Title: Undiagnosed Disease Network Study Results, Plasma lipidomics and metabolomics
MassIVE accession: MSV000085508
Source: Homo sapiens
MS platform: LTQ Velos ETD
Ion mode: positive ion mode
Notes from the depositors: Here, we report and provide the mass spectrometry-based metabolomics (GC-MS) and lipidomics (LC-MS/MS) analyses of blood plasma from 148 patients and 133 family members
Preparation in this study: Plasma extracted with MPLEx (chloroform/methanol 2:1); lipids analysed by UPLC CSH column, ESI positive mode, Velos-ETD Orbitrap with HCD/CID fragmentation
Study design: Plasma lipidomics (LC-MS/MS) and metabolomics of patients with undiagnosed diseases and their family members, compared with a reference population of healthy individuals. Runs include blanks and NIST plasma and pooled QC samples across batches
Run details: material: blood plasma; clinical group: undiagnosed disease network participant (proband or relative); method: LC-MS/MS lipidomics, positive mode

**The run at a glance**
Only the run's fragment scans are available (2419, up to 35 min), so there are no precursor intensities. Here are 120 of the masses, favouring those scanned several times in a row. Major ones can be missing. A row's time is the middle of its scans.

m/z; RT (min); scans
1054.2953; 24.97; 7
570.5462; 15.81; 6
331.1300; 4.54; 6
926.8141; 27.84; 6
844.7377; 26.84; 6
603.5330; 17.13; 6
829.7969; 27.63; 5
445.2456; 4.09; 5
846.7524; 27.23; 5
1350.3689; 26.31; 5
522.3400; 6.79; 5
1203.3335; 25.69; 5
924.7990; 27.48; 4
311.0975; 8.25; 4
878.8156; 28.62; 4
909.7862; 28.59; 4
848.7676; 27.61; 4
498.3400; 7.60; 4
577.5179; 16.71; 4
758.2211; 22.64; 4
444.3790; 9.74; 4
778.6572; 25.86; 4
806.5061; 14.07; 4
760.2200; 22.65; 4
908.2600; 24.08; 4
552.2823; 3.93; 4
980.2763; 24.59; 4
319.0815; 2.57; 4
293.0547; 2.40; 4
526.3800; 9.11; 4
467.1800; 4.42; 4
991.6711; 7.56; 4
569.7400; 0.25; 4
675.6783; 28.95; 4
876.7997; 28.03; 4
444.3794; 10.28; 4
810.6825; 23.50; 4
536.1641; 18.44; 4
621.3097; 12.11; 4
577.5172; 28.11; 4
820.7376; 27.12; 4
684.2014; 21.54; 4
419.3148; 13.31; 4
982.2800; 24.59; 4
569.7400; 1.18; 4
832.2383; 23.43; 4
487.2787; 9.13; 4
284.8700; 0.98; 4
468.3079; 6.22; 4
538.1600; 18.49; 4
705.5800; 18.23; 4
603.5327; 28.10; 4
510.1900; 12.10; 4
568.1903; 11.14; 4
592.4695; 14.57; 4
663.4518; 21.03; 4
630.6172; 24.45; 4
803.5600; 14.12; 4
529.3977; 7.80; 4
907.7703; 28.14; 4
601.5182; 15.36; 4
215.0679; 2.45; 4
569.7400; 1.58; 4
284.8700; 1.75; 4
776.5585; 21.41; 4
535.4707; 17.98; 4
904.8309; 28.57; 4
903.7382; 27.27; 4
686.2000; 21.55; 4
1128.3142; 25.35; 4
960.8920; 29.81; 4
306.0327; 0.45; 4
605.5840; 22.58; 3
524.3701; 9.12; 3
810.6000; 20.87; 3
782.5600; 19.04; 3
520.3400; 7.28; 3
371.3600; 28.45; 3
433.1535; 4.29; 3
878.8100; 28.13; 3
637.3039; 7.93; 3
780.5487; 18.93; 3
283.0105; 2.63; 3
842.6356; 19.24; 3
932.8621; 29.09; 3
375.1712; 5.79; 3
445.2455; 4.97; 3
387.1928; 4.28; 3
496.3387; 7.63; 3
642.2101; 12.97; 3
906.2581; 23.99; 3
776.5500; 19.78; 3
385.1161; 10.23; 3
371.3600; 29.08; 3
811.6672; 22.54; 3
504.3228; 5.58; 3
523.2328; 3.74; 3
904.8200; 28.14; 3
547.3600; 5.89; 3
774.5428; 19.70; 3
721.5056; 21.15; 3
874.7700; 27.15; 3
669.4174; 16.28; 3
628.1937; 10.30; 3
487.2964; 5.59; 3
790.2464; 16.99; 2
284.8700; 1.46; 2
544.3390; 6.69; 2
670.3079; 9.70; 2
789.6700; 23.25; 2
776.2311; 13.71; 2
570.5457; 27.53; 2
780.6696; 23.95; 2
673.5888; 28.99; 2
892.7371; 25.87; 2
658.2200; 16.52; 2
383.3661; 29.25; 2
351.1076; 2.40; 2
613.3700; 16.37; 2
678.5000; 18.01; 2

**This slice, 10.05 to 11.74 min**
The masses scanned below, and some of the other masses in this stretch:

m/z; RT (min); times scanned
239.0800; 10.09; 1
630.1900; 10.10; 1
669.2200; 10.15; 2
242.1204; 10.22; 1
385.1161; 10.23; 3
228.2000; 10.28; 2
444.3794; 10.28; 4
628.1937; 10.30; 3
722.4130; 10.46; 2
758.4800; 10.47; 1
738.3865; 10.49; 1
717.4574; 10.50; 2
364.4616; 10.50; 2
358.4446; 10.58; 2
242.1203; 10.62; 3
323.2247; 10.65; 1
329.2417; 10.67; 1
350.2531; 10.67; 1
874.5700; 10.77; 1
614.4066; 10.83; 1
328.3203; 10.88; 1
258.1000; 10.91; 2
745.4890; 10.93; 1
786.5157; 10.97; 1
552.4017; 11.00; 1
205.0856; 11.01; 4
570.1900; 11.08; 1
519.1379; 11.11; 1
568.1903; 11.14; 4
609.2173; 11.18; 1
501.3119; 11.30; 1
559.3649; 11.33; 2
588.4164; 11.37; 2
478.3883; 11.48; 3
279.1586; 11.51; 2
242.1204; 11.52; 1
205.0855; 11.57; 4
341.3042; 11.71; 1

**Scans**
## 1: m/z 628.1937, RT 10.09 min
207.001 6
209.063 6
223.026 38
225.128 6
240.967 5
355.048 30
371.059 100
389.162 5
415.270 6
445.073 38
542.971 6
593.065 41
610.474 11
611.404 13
Likely siloxane background ion. A better scan would help confirm this.

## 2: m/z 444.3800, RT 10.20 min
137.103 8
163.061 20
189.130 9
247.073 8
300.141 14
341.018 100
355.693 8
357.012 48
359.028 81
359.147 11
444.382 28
Likely siloxane background ion.

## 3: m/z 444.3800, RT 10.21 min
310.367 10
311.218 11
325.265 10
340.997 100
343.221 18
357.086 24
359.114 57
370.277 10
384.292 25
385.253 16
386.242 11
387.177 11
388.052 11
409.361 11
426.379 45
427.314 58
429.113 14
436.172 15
Likely siloxane background ion. A better scan would help confirm this.

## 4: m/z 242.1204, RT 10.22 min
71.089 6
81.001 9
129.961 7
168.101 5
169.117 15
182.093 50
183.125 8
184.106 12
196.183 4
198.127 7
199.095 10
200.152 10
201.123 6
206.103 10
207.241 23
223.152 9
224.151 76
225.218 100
Best ion formula, uncertain: C12H20NO2S+. A better scan would help confirm this. Some main peaks are unassigned, so the spectrum may be mixed.

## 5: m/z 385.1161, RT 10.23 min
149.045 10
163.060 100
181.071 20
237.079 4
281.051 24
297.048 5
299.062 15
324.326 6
By mass alone: 163.060 C6H11O5+, 149.045 C5H9O5+. Often a marker: 163.060 (hexose oxonium); isomers are possible.

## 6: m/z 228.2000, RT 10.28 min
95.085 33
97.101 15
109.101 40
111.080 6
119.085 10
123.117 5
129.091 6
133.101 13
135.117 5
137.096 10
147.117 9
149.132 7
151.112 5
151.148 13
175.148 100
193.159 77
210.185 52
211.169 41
No confident match or formula.

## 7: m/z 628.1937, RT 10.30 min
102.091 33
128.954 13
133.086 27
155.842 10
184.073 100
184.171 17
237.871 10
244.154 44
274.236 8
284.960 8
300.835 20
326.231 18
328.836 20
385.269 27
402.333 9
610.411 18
By mass alone: 133.086 C6H13O3+, 102.091 C5H12NO+. Often a marker: 133.086 (polyethylene glycol unit); isomers are possible.

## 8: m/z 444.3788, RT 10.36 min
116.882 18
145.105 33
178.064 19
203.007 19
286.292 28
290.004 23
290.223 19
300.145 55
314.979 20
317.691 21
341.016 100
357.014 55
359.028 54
Likely siloxane background ion. A better scan would help confirm this.

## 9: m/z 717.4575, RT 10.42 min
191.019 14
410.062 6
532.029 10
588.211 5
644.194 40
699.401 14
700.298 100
Best ion formula, uncertain: C42H61N4O6+. A better scan would help confirm this. Some main peaks are unassigned, so the spectrum may be mixed.

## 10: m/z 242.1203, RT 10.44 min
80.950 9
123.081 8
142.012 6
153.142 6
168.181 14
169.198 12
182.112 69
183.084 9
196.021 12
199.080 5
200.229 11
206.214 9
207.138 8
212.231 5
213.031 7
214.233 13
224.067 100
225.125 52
Best ion formula, uncertain: C12H20NO2S+. A better scan would help confirm this. Some main peaks are unassigned, so the spectrum may be mixed.

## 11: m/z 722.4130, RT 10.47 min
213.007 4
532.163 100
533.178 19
Best ion formula, uncertain: C42H57N3NaO6+. A better scan would help confirm this. Some main peaks are unassigned, so the spectrum may be mixed.

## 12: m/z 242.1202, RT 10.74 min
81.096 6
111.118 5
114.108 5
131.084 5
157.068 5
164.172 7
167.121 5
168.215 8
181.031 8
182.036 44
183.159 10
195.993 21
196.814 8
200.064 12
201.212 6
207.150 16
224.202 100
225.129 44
Best ion formula, uncertain: C12H20NO2S+. A better scan would help confirm this. Some main peaks are unassigned, so the spectrum may be mixed.

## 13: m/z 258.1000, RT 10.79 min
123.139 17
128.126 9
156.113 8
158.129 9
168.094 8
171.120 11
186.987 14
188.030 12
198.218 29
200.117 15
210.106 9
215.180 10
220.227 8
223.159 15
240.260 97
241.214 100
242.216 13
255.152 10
By mass alone: 158.129 C7H16N3O+, 156.113 C7H14N3O+.

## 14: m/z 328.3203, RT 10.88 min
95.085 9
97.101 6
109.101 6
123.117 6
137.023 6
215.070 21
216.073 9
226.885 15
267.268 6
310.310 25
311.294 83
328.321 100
Likely NAE 18:0, CCCCCCCCCCCCCCCCCC(=O)NCCO or a close isomer (C20H41NO2, [M+H]+). Class: Organonitrogen compounds.
Annotated peaks:
  328.321 = C20H42NO2+ precursor
  311.294 = C20H39O2+
  310.310 = C20H40NO+
  267.268 = C18H35O+
  123.117 = C9H15+
  109.101 = C8H13+
  97.101 = C7H13+
  95.085 = C7H11+

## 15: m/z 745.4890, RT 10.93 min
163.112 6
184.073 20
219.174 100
Best ion formula, uncertain: C44H65N4O6+. This ion alone may not settle the call.
Annotated peaks:
  219.174 = C15H23O+
  163.112 = C11H15O+

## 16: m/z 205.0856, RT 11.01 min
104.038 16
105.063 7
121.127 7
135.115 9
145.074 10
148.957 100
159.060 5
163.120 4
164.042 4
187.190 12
Best ion formula, uncertain: C12H13O3+. A better scan would help confirm this. Some main peaks are unassigned, so the spectrum may be mixed.

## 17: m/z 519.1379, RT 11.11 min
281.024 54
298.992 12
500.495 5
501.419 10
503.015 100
Likely siloxane background ion. A better scan would help confirm this.

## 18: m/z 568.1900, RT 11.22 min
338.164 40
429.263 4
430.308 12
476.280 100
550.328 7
Likely siloxane background ion. A better scan would help confirm this.

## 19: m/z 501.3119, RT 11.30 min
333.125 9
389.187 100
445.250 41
Ion C30H46O4P+, likely [M+H]+ of C30H45O4P; structure open.
Ranked candidates for C30H45O4P [M+H]+:
  CC1c2cc(C(C)(C)C)cc(C(C)(C)C)c2OP(=O)(O)Oc2c1cc(C(C)(C)C)cc2C(C)(C)C, p=22%
  Cc1c(C(C)(C)C)cc(C(C)(C)C)c2c1-c1c(C)c(C(C)(C)C)cc(C(C)(C)C)c1OP(=O)(O)O2, p=6%
  CC(C)(C)c1cc2c(c(C(C)(C)C)c1)OP(=O)(O)Oc1c(cc(C(C)(C)C)cc1C(C)(C)C)CC2, p=4%
  something else, p=68%
Annotated peaks:
  445.250 = C26H38O4P+
  389.187 = C22H30O4P+
  333.125 = C18H22O4P+

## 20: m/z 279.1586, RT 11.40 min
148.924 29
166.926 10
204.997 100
Best ion formula, uncertain: C16H23O4+. Some main peaks are unassigned, so the spectrum may be mixed.

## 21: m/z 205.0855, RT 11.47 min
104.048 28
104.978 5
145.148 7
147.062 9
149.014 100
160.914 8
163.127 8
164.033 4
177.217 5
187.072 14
Composition C12H13O3+; not identified further. A better scan would help confirm this. Some main peaks are unassigned, so the spectrum may be mixed.

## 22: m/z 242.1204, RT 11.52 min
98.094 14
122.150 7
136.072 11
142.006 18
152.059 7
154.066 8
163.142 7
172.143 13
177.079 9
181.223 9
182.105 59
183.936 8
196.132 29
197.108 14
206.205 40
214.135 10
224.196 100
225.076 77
Best ion formula, uncertain: C12H20NO2S+. A better scan would help confirm this. Some main peaks are unassigned, so the spectrum may be mixed.

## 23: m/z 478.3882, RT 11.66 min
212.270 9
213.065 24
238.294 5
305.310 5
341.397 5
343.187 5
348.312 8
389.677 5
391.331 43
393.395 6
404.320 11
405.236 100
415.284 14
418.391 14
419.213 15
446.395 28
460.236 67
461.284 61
Best ion formula, uncertain: C29H52NO4+. A better scan would help confirm this. Some main peaks are unassigned, so the spectrum may be mixed.

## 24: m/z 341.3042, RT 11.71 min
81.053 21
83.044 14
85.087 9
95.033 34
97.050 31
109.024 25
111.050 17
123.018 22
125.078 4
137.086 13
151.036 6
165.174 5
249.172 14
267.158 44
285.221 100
Best ion formula, uncertain: C21H41O3+. A better scan would help confirm this. Some main peaks are unassigned, so the spectrum may be mixed.

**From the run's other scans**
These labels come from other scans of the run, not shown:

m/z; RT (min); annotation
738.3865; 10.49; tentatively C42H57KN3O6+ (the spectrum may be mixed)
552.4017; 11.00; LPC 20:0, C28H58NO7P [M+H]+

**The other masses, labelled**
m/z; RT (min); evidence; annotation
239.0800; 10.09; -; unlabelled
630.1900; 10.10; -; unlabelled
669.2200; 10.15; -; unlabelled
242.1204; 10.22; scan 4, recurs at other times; tentatively C12H20NO2S+ (the spectrum may be mixed) (perhaps background, or a peak's tail)
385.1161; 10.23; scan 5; unlabelled
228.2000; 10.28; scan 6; unlabelled
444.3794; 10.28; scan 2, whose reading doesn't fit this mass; unlabelled
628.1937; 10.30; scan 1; probably a siloxane background ion
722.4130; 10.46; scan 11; tentatively C42H57N3NaO6+ (the spectrum may be mixed)
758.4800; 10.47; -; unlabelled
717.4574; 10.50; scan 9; tentatively C42H61N4O6+ (the spectrum may be mixed)
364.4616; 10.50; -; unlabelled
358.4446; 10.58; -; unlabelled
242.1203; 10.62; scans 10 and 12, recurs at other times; tentatively C12H20NO2S+ (the spectrum may be mixed) (perhaps background, or a peak's tail)
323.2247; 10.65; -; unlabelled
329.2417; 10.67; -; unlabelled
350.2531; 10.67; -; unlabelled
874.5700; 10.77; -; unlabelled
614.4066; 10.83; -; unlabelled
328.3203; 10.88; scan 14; likely NAE 18:0 or an isomer, C20H41NO2 [M+H]+
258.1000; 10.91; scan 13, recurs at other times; unlabelled (perhaps background, or a peak's tail)
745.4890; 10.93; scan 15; tentatively C44H65N4O6+
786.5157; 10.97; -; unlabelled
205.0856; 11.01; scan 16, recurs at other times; tentatively C12H13O3+ (the spectrum may be mixed) (perhaps background, or a peak's tail)
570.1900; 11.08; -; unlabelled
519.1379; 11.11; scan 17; probably a siloxane background ion
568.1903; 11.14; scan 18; probably a siloxane background ion
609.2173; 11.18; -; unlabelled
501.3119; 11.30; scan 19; probably C30H45O4P [M+H]+
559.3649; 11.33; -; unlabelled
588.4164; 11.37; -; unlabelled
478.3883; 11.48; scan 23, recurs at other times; tentatively C29H52NO4+ (the spectrum may be mixed) (perhaps background, or a peak's tail)
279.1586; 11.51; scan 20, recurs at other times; tentatively C16H23O4+ (the spectrum may be mixed) (perhaps background, or a peak's tail)
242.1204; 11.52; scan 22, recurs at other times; tentatively C12H20NO2S+ (the spectrum may be mixed) (perhaps background, or a peak's tail)
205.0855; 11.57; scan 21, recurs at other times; probably C12H13O3+ (the spectrum may be mixed) (perhaps background, or a peak's tail)
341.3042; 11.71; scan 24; tentatively C21H41O3+ (the spectrum may be mixed)